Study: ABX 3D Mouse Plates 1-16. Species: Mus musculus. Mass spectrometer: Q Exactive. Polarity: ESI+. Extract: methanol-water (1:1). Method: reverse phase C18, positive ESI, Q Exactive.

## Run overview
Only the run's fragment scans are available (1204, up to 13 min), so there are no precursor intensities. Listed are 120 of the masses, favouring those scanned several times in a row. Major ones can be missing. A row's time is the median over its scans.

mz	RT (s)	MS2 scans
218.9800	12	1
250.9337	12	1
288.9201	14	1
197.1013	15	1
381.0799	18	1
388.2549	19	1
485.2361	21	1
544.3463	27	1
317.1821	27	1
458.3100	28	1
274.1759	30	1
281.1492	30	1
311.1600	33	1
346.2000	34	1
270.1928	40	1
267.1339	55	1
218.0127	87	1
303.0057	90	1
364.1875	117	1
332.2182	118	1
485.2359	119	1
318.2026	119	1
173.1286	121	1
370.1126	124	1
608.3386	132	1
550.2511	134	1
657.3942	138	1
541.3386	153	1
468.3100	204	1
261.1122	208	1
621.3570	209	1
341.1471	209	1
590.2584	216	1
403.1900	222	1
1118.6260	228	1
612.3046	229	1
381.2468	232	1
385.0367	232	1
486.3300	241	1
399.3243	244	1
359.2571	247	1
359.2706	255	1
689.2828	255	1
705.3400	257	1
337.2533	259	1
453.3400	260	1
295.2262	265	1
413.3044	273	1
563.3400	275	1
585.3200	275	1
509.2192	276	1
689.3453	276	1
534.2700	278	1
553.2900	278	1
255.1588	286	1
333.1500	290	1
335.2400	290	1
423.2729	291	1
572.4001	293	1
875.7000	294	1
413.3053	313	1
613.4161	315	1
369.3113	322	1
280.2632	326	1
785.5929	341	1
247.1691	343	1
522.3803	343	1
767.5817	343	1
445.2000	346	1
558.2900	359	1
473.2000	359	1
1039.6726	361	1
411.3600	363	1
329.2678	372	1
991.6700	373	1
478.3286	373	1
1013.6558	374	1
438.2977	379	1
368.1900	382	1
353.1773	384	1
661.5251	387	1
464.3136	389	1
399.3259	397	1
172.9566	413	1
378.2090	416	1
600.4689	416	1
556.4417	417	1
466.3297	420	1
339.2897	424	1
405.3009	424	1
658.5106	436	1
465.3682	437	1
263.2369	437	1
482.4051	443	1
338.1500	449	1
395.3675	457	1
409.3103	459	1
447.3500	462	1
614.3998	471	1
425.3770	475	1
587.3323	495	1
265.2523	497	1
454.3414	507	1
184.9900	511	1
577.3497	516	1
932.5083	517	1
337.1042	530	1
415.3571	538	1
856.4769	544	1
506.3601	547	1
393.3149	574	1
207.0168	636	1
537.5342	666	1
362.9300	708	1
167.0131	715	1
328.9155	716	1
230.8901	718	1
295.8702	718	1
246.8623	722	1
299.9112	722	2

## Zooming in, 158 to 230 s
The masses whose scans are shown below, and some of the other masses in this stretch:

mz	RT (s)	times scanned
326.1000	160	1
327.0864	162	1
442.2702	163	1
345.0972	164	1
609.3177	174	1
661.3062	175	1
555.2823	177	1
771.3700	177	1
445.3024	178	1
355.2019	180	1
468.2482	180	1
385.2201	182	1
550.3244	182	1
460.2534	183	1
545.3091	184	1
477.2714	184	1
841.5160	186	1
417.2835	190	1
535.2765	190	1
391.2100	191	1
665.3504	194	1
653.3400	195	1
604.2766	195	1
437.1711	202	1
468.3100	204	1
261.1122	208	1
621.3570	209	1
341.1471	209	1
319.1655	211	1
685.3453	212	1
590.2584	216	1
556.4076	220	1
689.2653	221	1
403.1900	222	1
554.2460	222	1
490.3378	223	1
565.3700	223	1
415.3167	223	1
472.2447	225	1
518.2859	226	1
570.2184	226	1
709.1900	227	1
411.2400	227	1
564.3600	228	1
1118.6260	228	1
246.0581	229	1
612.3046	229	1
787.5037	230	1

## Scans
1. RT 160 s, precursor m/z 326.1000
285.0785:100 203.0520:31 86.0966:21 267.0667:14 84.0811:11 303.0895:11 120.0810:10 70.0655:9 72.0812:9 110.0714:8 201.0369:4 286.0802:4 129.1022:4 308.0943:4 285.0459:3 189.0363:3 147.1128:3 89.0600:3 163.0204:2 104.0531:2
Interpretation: By mass alone: 120.0810 C8H10N+, 110.0714 C5H8N3+, 86.0966 C5H12N+, 84.0811 C5H10N+, 72.0812 C4H10N+, 70.0655 C4H8N+. Often a marker: 86.0966 (leucine or isoleucine immonium); isomers are possible. No formula scored well. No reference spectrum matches.

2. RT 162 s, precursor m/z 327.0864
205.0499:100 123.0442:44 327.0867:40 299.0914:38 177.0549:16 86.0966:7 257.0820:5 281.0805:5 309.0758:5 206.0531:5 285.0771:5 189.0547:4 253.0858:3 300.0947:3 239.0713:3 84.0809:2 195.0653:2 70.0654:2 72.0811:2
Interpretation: The ion is C18H15O6+.
Fragment ions: 123.0442: C7H7O2+; 177.0549: C10H9O3+; 189.0547: C11H9O3+; 205.0499: C11H9O4+; 257.0820: C15H13O4+ (C3H2O2 lost); 281.0805: C17H13O4+ (CH2O2 lost); 285.0771: C16H13O5+ (C2H2O lost); 299.0914: C17H15O5+ (CO lost); 309.0758: C18H13O5+ (H2O lost); 327.0867: C18H15O6+ precursor

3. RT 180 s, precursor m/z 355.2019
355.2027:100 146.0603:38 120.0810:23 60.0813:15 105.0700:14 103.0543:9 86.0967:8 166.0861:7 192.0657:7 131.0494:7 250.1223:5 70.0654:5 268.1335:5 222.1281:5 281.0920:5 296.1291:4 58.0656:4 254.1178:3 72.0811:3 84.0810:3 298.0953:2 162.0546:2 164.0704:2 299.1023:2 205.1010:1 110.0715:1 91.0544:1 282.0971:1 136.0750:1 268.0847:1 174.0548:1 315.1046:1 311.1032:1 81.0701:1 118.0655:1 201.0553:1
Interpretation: Likely formula C21H27N2O3 ([M]+, ion C21H27N2O3+). Class: Carboxylic acids and derivatives.
Candidates for C21H27N2O3 [M]+, with the chance of each: C[N+](C)(C)C(Cc1ccccc1)C(=O)NC(Cc1ccccc1)C(=O)O (in silico) (0.22); not listed (0.78)
Fragment ions: 58.0656: C3H8N+; 60.0813: C3H10N+; 70.0654: C4H8N+; 72.0811: C4H10N+; 84.0810: C5H10N+; 86.0967: C5H12N+; 103.0543: C8H7+; 105.0700: C8H9+; 120.0810: C8H10N+; 131.0494: C9H7O+; 146.0603: C9H8NO+; 162.0546: C9H8NO2+; 164.0704: C9H10NO2+; 166.0861: C9H12NO2+; 192.0657: C10H10NO3+; 222.1281: C16H16N+; 250.1223: C17H16NO+; 254.1178: C16H16NO2+; 268.1335: C17H18NO2+ (C4H9NO lost); 296.1291: C18H18NO3+ (C3H9N lost); 355.2027: C21H27N2O3+ precursor

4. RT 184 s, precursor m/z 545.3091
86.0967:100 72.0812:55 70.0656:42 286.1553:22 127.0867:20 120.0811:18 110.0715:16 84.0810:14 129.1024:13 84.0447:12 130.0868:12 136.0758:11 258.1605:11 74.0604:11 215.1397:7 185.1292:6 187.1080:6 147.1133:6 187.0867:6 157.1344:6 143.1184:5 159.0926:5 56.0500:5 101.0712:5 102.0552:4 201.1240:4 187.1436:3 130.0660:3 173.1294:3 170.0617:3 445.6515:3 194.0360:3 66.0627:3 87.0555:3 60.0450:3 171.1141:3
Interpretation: The ion is C27H41N6O6+. Class: Polypeptides.
Fragment ions: 56.0500: C3H6N+; 70.0656: C4H8N+; 72.0812: C4H10N+; 74.0604: C3H8NO+; 84.0447: C4H6NO+; 84.0810: C5H10N+; 86.0967: C5H12N+; 101.0712: C4H9N2O+; 102.0552: C4H8NO2+; 110.0715: C5H8N3+; 120.0811: C8H10N+; 127.0867: C6H11N2O+; 129.1024: C6H13N2O+; 130.0868: C6H12NO2+; 136.0758: C8H10NO+; 143.1184: C7H15N2O+; 147.1133: C6H15N2O2+; 157.1344: C8H17N2O+; 159.0926: C10H11N2+; 185.1292: C9H17N2O2+; 187.0867: C11H11N2O+; 187.1080: C8H15N2O3+; 215.1397: C10H19N2O3+; 258.1605: C15H20N3O+; 286.1553: C16H20N3O2+

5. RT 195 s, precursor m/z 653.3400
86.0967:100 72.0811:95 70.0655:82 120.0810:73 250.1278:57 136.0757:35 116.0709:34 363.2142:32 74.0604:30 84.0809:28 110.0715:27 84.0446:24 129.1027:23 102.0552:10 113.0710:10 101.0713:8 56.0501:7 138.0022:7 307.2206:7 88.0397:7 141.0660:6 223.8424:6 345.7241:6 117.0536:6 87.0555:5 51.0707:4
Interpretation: By mass alone: 141.0660 C6H9N2O2+, 136.0757 C8H10NO+, 129.1027 C6H13N2O+, 120.0810 C8H10N+, 116.0709 C5H10NO2+, 113.0710 C5H9N2O+, 110.0715 C5H8N3+, 102.0552 C4H8NO2+, 101.0713 C4H9N2O+, 88.0397 C3H6NO2+, 87.0555 C3H7N2O+, 86.0967 C5H12N+, 84.0809 C5H10N+, 84.0446 C4H6NO+, 74.0604 C3H8NO+, 72.0811 C4H10N+, 70.0655 C4H8N+, 56.0501 C3H6N+. Often a marker: 136.0757 (tyrosine immonium), 120.0810 (phenylalanine immonium), 110.0715 (histidine immonium); isomers are possible. No formula scored well. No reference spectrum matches.

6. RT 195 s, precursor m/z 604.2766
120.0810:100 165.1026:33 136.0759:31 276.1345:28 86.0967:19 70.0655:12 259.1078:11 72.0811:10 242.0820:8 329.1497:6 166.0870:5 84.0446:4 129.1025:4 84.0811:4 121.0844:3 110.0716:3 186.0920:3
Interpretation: Likely formula C32H37N5O7 ([M+H]+, ion C32H38N5O7+). Class: Polypeptides.
Candidates for C32H37N5O7 [M+H]+, with the chance of each: NC(=O)CCC(NC(=O)C(N)Cc1ccccc1)C(=O)NC(Cc1ccc(O)cc1)C(=O)NC(Cc1ccccc1)C(=O)O (in silico) (0.22); not listed (0.78)
Fragment ions: 70.0655: C4H8N+; 72.0811: C4H10N+; 86.0967: C5H12N+; 120.0810: C8H10N+; 136.0759: C8H10NO+; 165.1026: C9H13N2O+; 166.0870: C9H12NO2+; 242.0820: C14H12NO3+; 259.1078: C14H15N2O3+; 276.1345: C14H18N3O3+; 329.1497: C18H21N2O4+

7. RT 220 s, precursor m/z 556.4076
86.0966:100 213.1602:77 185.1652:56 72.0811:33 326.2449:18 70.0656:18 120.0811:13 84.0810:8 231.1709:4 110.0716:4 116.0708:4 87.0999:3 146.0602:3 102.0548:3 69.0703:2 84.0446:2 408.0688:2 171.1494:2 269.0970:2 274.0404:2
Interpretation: Likely formula C28H53N5O6 ([M+H]+, ion C28H54N5O6+).
Fragment ions: 70.0656: C4H8N+; 72.0811: C4H10N+; 84.0810: C5H10N+; 86.0966: C5H12N+; 120.0811: C8H10N+; 185.1652: C10H21N2O+; 213.1602: C11H21N2O2+; 231.1709: C11H23N2O3+; 326.2449: C17H32N3O3+

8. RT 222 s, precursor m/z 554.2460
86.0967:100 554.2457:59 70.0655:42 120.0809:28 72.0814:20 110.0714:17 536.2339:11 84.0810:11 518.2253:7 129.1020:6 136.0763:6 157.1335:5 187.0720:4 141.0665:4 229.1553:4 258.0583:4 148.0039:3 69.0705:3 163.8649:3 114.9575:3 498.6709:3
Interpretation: By mass alone: 136.0763 C8H10NO+, 120.0809 C8H10N+, 110.0714 C5H8N3+, 86.0967 C5H12N+, 84.0810 C5H10N+, 72.0814 C4H10N+, 70.0655 C4H8N+. Often a marker: 120.0809 (phenylalanine immonium), 110.0714 (histidine immonium), 86.0967 (leucine or isoleucine immonium); isomers are possible. No formula scored well. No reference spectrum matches.

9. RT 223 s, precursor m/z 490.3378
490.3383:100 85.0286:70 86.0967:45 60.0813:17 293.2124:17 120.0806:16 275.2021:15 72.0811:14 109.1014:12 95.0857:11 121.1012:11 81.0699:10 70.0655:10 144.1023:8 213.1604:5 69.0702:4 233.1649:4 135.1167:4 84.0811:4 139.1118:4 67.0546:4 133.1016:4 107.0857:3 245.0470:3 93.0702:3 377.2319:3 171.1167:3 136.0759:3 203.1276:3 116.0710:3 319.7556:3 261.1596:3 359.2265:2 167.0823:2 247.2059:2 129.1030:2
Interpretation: Tentatively the lipid CAR 18:1;O4 (C25H47NO8, [M+H]+). A better scan would help confirm this.
Fragment ions: 60.0813: C3H10N+; 67.0546: C5H7+; 69.0702: C5H9+; 70.0655: C4H8N+; 72.0811: C4H10N+; 81.0699: C6H9+; 84.0811: C5H10N+; 85.0286: C4H5O2+; 86.0967: C5H12N+; 93.0702: C7H9+; 95.0857: C7H11+; 107.0857: C8H11+; 109.1014: C8H13+; 120.0806: C8H10N+; 121.1012: C9H13+; 133.1016: C10H13+; 135.1167: C10H15+; 139.1118: C9H15O+; 144.1023: C7H14NO2+; 171.1167: C13H15+; 377.2319: C22H33O5+; 490.3383: C25H48NO8+ precursor

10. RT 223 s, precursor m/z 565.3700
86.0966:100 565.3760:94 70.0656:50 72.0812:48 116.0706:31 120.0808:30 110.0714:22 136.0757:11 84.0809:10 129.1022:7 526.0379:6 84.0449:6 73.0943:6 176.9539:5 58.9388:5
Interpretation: By mass alone: 136.0757 C8H10NO+, 120.0808 C8H10N+, 116.0706 C5H10NO2+, 110.0714 C5H8N3+, 86.0966 C5H12N+, 84.0809 C5H10N+, 84.0449 C4H6NO+, 72.0812 C4H10N+, 70.0656 C4H8N+. Often a marker: 120.0808 (phenylalanine immonium), 110.0714 (histidine immonium), 86.0966 (leucine or isoleucine immonium); isomers are possible. Tentative formulas, best first: C27H53N2O10+ 0.43; C28H49N6O6+ 0.20. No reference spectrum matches.

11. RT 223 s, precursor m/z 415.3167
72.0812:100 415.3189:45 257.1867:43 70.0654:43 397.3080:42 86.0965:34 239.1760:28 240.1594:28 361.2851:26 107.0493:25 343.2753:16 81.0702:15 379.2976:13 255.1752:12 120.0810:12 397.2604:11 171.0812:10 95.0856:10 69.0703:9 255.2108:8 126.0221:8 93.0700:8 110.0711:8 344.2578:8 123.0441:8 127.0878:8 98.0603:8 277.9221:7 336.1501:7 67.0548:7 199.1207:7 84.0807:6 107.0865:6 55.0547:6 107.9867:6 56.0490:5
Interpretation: Likely formula C22H42N2O5 ([M+H]+, ion C22H43N2O5+).
Fragment ions: 55.0547: C4H7+; 56.0490: C3H6N+; 67.0548: C5H7+; 69.0703: C5H9+; 70.0654: C4H8N+; 72.0812: C4H10N+; 81.0702: C6H9+; 84.0807: C5H10N+; 86.0965: C5H12N+; 93.0700: C7H9+; 95.0856: C7H11+; 98.0603: C5H8NO+; 107.0493: C7H7O+; 107.0865: C8H11+; 120.0810: C8H10N+; 123.0441: C7H7O2+; 171.0812: C12H11O+; 239.1760: C13H23N2O2+; 240.1594: C13H22NO3+; 255.2108: C19H27+; 257.1867: C13H25N2O3+; 343.2753: C22H35N2O+; 344.2578: C22H34NO2+; 361.2851: C22H37N2O2+ (3 H2O lost); 379.2976: C22H39N2O3+ (2 H2O lost); 397.3080: C22H41N2O4+ (H2O lost); 415.3189: C22H43N2O5+ precursor

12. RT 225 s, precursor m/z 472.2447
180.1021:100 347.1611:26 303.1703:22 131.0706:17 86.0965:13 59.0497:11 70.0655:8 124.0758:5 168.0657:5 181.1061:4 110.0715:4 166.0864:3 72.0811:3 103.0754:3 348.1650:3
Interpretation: Ion formula probably C25H34N3O6+. Another ion of the same compound would help confirm this.
Fragment ions: 59.0497: C3H7O+; 70.0655: C4H8N+; 86.0965: C5H12N+; 124.0758: C7H10NO+; 131.0706: C6H11O3+; 168.0657: C8H10NO3+; 180.1021: C10H14NO2+; 303.1703: C17H23N2O3+; 347.1611: C18H23N2O5+

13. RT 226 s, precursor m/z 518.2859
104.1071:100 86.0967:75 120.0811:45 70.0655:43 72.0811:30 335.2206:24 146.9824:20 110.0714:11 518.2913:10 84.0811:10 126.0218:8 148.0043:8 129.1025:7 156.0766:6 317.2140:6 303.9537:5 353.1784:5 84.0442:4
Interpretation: Tentatively the lipid PC 15:0 (C23H46NO8P, [M+Na]+). A better scan would help confirm this.
Fragment ions: 70.0655: C4H8N+; 72.0811: C4H10N+; 84.0442: C4H6NO+; 84.0811: C5H10N+; 86.0967: C5H12N+; 104.1071: C5H14NO+; 120.0811: C8H10N+; 146.9824: C2H5NaO4P+; 518.2913: C23H46NNaO8P+ precursor

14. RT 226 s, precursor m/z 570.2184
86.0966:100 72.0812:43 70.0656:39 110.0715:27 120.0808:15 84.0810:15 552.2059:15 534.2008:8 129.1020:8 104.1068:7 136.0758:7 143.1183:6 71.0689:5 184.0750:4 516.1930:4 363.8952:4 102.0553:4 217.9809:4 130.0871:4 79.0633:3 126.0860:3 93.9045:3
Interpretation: By mass alone: 143.1183 C7H15N2O+, 136.0758 C8H10NO+, 120.0808 C8H10N+, 110.0715 C5H8N3+, 104.1068 C5H14NO+, 86.0966 C5H12N+, 84.0810 C5H10N+, 72.0812 C4H10N+, 70.0656 C4H8N+. Often a marker: 120.0808 (phenylalanine immonium), 110.0715 (histidine immonium), 70.0656 (proline immonium); isomers are possible. Tentative formulas, best first: C27H32N5O9+ 0.11. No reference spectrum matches.

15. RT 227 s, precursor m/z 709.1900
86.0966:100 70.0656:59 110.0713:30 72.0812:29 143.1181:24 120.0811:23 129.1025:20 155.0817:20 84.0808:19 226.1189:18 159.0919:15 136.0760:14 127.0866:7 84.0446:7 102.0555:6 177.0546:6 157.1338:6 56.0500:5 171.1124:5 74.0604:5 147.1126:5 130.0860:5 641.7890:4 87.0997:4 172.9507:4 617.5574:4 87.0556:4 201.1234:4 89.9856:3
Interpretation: Level 4: C22H36N4O22 | [M+H]+.
Fragment ions: 56.0500: C3H6N+; 70.0656: C4H8N+; 72.0812: C4H10N+; 74.0604: C3H8NO+; 84.0446: C4H6NO+; 84.0808: C5H10N+; 86.0966: C5H12N+; 102.0555: C4H8NO2+; 110.0713: C5H8N3+; 120.0811: C8H10N+; 127.0866: C6H11N2O+; 129.1025: C6H13N2O+; 130.0860: C6H12NO2+; 136.0760: C8H10NO+; 143.1181: C7H15N2O+; 147.1126: C6H15N2O2+; 155.0817: C7H11N2O2+; 157.1338: C8H17N2O+; 159.0919: C10H11N2+; 171.1124: C8H15N2O2+; 177.0546: C10H9O3+; 226.1189: C10H16N3O3+

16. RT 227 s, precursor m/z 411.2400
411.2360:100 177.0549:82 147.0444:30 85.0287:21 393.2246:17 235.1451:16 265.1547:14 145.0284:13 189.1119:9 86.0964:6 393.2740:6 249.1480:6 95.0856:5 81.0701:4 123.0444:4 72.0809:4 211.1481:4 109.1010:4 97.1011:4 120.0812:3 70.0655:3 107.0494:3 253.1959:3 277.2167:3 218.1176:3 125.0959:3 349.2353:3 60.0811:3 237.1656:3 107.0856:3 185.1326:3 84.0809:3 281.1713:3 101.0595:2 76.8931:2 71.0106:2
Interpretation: By mass alone: 123.0444 C7H7O2+, 95.0856 C7H11+, 86.0964 C5H12N+, 85.0287 C4H5O2+, 81.0701 C6H9+, 72.0809 C4H10N+. Often a marker: 85.0287 (the acylcarnitine marker); isomers are possible. No formula scored well. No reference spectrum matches.

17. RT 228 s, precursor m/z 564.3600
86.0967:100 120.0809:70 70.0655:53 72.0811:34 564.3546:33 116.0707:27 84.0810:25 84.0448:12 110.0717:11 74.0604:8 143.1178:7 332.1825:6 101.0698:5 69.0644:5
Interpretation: By mass alone: 120.0809 C8H10N+, 116.0707 C5H10NO2+, 86.0967 C5H12N+, 84.0810 C5H10N+, 84.0448 C4H6NO+, 74.0604 C3H8NO+, 72.0811 C4H10N+, 70.0655 C4H8N+. Often a marker: 120.0809 (phenylalanine immonium), 86.0967 (leucine or isoleucine immonium), 84.0810 (lysine or pipecolate immonium); isomers are possible. No formula scored well. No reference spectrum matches.

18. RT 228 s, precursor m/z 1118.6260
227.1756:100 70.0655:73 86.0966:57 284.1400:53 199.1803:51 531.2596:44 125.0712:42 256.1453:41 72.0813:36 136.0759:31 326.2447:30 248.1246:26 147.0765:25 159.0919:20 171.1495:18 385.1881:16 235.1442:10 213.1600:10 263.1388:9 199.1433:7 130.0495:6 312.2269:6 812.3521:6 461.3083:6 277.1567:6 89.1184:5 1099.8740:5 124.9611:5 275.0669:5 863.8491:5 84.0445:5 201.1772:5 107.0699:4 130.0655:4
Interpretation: Likely formula C56H83N11O13 ([M+H]+, ion C56H84N11O13+). Class: Polypeptides.
Candidates for C56H83N11O13 [M+H]+, with the chance of each: CC(C)CC(N)C(=O)NC(CC(C)C)C(=O)NC(C(=O)NC(C(=O)NC(Cc1ccc(O)cc1)C(=O)N1CCCC1C(=O)NC(Cc1c[nH]c2ccccc12)C(=O)NC(C(=O)NC(CCC(N)=O)C(=O)O)C(C)O)C(C)C)C(C)C (in silico) (0.16); not listed (0.84)
Fragment ions: 70.0655: C4H8N+; 72.0813: C4H10N+; 84.0445: C4H6NO+; 86.0966: C5H12N+; 107.0699: C4H11O3+; 125.0712: C6H9N2O+; 130.0495: C5H8NO3+; 130.0655: C9H8N+; 136.0759: C8H10NO+; 147.0765: C5H11N2O3+; 159.0919: C10H11N2+; 171.1495: C9H19N2O+; 199.1803: C11H23N2O+; 213.1600: C11H21N2O2+; 227.1756: C12H23N2O2+; 235.1442: C13H19N2O2+; 256.1453: C15H18N3O+; 263.1388: C14H19N2O3+; 284.1400: C16H18N3O2+; 326.2447: C17H32N3O3+; 812.3521: C43H50N5O11+

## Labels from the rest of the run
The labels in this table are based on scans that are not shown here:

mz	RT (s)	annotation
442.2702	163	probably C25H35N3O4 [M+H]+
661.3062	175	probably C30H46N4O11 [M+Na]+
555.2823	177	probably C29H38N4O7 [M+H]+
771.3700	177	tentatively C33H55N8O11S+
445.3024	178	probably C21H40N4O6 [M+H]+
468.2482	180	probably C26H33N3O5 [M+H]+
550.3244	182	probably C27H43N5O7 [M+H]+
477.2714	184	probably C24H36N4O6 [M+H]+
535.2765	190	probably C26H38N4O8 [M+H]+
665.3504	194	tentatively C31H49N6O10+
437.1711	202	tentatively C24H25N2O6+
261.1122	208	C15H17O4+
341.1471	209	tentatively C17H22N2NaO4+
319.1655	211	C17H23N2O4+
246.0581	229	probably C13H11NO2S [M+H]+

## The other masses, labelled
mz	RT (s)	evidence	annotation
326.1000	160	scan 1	unknown
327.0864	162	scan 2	C18H15O6+
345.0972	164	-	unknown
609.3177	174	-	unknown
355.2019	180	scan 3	probably C21H27N2O3 [M]+
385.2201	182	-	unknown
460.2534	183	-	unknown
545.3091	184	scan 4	C27H41N6O6+
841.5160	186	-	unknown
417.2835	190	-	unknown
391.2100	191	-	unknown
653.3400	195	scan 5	unknown
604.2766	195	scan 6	probably C32H37N5O7 [M+H]+
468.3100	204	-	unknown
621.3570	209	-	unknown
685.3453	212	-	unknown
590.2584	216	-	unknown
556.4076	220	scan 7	probably C28H53N5O6 [M+H]+
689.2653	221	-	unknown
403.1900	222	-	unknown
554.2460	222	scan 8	unknown
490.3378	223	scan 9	tentatively CAR 18:1;O4, C25H47NO8 [M+H]+
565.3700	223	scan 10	unknown
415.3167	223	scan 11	probably C22H42N2O5 [M+H]+
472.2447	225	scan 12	tentatively C25H34N3O6+
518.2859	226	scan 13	tentatively PC 15:0, C23H46NO8P [M+Na]+
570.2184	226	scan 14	unknown
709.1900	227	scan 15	probably C22H36N4O22 [M+H]+
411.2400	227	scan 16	unknown
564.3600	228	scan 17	unknown
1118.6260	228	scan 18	probably C56H83N11O13 [M+H]+
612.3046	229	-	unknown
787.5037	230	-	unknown